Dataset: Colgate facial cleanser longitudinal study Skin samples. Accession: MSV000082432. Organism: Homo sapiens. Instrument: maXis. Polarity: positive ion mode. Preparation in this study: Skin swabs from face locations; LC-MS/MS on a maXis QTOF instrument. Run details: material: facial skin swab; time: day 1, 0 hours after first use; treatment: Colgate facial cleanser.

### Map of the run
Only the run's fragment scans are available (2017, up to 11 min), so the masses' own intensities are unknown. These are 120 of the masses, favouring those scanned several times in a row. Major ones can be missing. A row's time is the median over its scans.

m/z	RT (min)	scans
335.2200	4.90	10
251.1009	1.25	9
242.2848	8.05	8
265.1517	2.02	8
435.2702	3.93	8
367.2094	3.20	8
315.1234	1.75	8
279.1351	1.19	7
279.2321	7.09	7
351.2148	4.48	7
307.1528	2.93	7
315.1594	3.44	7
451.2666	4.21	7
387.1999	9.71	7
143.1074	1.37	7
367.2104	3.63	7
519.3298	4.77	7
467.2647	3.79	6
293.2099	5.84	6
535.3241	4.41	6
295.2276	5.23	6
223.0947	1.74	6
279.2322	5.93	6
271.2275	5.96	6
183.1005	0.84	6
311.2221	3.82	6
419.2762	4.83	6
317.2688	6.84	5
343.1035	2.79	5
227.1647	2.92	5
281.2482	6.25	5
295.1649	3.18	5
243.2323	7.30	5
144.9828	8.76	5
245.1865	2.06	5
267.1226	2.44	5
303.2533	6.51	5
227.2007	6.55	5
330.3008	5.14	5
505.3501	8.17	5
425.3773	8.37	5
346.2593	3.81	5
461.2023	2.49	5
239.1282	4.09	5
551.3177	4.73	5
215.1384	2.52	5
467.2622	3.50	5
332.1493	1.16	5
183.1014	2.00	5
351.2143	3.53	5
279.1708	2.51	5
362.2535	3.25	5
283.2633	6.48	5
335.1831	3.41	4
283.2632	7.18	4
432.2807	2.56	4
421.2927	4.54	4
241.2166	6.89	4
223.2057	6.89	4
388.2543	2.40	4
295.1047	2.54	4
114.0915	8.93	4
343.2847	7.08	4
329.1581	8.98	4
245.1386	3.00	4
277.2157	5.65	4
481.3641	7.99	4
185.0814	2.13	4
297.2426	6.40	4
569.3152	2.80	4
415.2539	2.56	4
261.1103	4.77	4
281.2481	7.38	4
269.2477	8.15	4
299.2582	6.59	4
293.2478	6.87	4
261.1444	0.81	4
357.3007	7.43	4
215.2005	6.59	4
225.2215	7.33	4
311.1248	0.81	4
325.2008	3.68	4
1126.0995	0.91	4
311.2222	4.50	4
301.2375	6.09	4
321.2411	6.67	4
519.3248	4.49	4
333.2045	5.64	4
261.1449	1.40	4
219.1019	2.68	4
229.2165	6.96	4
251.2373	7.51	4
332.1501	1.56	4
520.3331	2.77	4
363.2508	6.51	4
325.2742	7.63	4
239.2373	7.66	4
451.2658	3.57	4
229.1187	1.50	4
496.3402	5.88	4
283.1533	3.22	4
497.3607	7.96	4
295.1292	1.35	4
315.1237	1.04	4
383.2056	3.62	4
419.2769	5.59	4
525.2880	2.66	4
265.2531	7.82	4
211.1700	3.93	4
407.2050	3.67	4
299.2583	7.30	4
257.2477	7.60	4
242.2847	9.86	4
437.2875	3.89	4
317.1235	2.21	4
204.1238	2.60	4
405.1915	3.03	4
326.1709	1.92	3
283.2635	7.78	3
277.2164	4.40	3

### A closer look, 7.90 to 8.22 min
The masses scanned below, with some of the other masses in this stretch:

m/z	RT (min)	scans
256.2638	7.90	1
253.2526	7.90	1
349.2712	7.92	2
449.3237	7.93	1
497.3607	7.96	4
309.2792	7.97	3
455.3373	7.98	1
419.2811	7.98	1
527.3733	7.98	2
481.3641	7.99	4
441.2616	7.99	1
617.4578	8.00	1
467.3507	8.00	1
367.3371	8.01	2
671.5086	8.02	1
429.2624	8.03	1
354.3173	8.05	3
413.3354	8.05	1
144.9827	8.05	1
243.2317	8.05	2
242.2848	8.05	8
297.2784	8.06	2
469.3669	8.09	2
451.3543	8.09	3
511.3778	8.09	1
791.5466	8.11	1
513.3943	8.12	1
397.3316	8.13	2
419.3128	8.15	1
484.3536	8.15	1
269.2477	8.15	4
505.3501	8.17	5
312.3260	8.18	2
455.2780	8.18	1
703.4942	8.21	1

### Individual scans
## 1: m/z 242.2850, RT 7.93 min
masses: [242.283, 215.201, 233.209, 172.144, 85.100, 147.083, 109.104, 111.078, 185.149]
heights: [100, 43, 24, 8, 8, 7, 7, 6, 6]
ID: Ion formula C16H36N+; adduct and structure open. A better scan would help confirm this.

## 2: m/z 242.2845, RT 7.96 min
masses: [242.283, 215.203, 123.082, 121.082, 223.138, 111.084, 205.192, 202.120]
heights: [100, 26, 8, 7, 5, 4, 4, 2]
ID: Ion formula probably C16H36N+.

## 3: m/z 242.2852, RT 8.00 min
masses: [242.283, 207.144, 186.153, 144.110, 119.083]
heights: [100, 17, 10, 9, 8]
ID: Ion formula probably C16H36N+. A better scan would help confirm this.

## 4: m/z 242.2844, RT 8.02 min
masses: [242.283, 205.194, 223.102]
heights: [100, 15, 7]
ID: Ion formula C16H36N+; adduct and structure open. A better scan would help confirm this.

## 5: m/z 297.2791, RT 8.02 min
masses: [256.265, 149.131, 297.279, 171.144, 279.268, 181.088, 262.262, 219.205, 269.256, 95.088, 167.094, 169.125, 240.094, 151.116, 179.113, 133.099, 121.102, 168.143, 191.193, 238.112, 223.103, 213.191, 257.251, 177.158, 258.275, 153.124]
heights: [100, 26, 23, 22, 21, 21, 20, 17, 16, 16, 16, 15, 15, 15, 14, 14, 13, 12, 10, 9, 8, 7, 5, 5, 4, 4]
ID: Ion C19H37O2+, likely [M+H]+ of C19H36O2; structure open. Some main peaks are unassigned, so the spectrum may be mixed.

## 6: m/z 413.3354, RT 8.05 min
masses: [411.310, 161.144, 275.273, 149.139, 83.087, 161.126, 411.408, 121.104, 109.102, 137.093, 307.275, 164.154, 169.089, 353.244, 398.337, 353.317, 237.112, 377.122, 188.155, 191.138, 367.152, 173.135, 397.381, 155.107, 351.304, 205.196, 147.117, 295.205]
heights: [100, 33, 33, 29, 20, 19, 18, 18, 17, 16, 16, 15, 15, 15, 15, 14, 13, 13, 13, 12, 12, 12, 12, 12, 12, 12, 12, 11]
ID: Neutral losses: C2H4O2 to 353.317. Fragments with one fitting formula: 155.107 C9H15O2+, 149.139 C5H17N4O+, 147.117 C11H15+. Formula: undetermined. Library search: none.

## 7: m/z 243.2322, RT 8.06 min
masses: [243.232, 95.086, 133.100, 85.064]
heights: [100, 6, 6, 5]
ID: Ion C15H31O2+, likely [M+H]+ of C15H30O2; structure open. Confidence 0.87.
Fragment ions:
- m/z 85.064 C5H9O+
- m/z 95.086 C7H11+
- m/z 243.232 C15H31O2+ (precursor)
Chance of each structure for C15H30O2 [M+H]+:
- 7(14)-Farnesene-9,12-diol, C=C(CCCC(C)CC)CC(O)CC(C)CO (0.07)
- [(2R,3R)-3-dodecyloxiran-2-yl]methanol, CCCCCCCCCCCCC1OC1CO (0.03)
- something else (0.90)

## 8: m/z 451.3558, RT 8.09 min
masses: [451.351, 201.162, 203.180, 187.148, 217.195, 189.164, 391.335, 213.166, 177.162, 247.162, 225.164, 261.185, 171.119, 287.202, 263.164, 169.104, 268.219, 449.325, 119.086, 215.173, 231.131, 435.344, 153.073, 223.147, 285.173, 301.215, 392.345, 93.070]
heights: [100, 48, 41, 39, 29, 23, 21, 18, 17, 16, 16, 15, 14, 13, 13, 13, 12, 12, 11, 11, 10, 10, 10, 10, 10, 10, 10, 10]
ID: Neutral losses: C2H4O2 to 391.335. Fragments with one fitting formula: 119.086 C9H11+, 93.070 C7H9+. Formula: undetermined. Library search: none.

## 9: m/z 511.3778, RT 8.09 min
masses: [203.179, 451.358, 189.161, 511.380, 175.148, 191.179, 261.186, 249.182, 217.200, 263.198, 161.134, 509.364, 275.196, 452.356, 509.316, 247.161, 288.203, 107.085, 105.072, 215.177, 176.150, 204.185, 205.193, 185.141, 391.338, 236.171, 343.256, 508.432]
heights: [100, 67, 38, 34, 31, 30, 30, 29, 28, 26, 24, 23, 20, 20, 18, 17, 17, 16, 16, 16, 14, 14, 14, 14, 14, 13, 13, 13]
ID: Ion formula C33H51O4+; adduct and structure open.

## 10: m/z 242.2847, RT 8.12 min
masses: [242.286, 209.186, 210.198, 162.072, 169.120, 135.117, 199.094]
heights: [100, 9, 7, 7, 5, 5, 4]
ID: Ion formula probably C16H36N+.

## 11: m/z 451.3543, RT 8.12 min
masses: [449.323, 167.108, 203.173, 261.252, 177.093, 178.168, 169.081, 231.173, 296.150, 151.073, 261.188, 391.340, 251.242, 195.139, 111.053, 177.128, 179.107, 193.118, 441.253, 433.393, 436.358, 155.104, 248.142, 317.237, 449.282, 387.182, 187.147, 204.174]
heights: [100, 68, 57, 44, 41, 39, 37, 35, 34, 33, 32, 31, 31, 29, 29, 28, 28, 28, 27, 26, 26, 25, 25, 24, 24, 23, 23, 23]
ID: Ion formula C31H47O2+; adduct and structure open. A better scan would help confirm this. Some main peaks are unassigned, so the spectrum may be mixed.

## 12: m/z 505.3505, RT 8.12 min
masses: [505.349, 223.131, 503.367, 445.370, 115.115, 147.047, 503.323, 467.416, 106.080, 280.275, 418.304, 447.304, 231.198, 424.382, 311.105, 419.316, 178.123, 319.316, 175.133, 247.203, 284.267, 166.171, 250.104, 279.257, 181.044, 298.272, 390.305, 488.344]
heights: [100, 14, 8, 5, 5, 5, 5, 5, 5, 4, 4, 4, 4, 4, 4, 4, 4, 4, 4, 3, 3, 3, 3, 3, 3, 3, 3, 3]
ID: Ion formula probably C30H49O6+.

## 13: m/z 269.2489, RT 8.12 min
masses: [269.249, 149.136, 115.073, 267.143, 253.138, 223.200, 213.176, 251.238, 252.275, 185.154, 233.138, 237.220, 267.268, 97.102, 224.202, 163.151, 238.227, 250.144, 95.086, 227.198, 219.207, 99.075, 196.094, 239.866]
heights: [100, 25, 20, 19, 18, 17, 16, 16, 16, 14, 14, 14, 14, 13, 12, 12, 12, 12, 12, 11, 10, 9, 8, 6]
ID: Ion formula C17H33O2+; adduct and structure open. A better scan would help confirm this.

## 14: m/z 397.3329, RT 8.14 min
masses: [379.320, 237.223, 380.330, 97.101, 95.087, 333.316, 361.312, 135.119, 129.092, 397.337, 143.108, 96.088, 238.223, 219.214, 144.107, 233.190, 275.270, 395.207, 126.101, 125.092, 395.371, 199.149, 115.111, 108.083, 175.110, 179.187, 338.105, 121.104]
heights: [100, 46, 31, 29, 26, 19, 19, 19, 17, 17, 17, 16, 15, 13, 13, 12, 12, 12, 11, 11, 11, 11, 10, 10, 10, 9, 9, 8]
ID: Ion formula probably C24H45O4+. Confidence 0.60.
Fragment ions:
- m/z 95.087 C7H11+
- m/z 97.101 C7H13+
- m/z 115.111 C7H15O+
- m/z 129.092 C7H13O2+
- m/z 175.110 C12H15O+
- m/z 199.149 C15H19+
- m/z 333.316 C23H41O+ (CH2O2 + H2O lost)
- m/z 361.312 C24H41O2+ (2 H2O lost)
- m/z 379.320 C24H43O3+ (H2O lost)

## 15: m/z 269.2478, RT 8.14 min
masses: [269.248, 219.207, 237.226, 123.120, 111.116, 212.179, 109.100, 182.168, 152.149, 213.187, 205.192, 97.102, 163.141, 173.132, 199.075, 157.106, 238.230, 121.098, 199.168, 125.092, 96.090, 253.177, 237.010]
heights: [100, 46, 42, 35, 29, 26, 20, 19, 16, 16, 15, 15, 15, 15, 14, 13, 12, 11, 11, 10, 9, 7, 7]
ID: Ion formula probably C17H33O2+.

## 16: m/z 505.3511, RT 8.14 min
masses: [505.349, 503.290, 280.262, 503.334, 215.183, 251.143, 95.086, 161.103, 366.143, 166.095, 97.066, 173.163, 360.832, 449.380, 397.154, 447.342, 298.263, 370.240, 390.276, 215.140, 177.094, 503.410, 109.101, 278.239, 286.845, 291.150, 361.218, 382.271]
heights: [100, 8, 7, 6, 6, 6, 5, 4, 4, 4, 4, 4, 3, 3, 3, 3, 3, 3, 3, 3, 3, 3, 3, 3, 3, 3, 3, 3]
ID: Ion formula probably C30H49O6+. A better scan would help confirm this.

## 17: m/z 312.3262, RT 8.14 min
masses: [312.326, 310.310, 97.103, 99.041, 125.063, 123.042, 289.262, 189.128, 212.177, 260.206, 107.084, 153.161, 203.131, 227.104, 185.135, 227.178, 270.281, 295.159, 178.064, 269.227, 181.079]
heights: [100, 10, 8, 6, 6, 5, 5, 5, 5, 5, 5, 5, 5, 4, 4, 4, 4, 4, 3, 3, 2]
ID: Ion formula probably C20H42NO+.

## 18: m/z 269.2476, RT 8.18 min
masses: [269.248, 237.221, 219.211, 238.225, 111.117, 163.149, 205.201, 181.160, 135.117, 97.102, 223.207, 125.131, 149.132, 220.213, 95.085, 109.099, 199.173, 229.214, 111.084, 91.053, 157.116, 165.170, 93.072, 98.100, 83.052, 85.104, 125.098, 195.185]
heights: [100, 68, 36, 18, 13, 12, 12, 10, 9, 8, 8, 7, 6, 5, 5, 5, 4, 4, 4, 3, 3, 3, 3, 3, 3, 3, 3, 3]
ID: Ion formula C17H33O2+; adduct and structure open. Confidence 1.00. Class: Fatty Acyls.
Fragment ions:
- m/z 91.053 C7H7+
- m/z 95.085 C7H11+
- m/z 97.102 C7H13+
- m/z 111.117 C8H15+
- m/z 125.131 C9H17+
- m/z 135.117 C10H15+
- m/z 181.160 C12H21O+ (C5H12O lost)
- m/z 219.211 C16H27+
- m/z 223.207 C15H27O+ (C2H6O lost)
- m/z 229.214 C14H29O2+ (C3H4 lost)
- m/z 237.221 C16H29O+ (CH4O lost)
- m/z 269.248 C17H33O2+ (precursor)

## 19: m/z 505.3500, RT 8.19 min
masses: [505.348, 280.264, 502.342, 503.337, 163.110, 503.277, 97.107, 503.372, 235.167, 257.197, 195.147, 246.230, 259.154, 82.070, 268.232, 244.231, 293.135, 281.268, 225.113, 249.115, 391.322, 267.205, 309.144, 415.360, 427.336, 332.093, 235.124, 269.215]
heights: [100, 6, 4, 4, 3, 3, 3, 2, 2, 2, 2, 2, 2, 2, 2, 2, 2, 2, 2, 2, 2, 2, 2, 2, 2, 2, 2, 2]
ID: Ion formula probably C30H49O6+. A better scan would help confirm this.

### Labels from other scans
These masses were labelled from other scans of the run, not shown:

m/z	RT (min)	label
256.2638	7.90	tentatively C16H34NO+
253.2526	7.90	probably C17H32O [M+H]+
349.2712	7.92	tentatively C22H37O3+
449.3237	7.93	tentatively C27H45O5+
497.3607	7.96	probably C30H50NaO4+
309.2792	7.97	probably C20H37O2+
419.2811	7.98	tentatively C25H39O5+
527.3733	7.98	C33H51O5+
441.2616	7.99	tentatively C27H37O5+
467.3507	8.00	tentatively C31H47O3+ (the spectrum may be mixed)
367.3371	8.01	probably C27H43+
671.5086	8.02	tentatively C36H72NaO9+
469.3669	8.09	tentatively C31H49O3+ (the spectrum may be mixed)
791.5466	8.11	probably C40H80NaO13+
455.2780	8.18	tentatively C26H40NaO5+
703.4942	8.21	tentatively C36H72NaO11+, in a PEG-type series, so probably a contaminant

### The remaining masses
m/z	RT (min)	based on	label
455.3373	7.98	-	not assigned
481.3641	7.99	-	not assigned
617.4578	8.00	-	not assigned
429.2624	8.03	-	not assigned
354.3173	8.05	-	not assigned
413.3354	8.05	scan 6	not assigned
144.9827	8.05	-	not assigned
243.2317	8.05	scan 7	probably C15H30O2 [M+H]+
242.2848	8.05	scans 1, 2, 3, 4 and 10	probably C16H36N+
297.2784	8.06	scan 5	probably C19H36O2 [M+H]+ (the spectrum may be mixed)
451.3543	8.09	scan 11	probably C31H47O2+ (the spectrum may be mixed)
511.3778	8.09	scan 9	probably C33H51O4+
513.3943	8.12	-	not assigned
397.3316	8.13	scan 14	tentatively C24H45O4+
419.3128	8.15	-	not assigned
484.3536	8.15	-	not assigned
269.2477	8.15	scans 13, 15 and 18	probably C17H33O2+
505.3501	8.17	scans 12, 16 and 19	tentatively C30H49O6+
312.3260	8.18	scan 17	tentatively C20H42NO+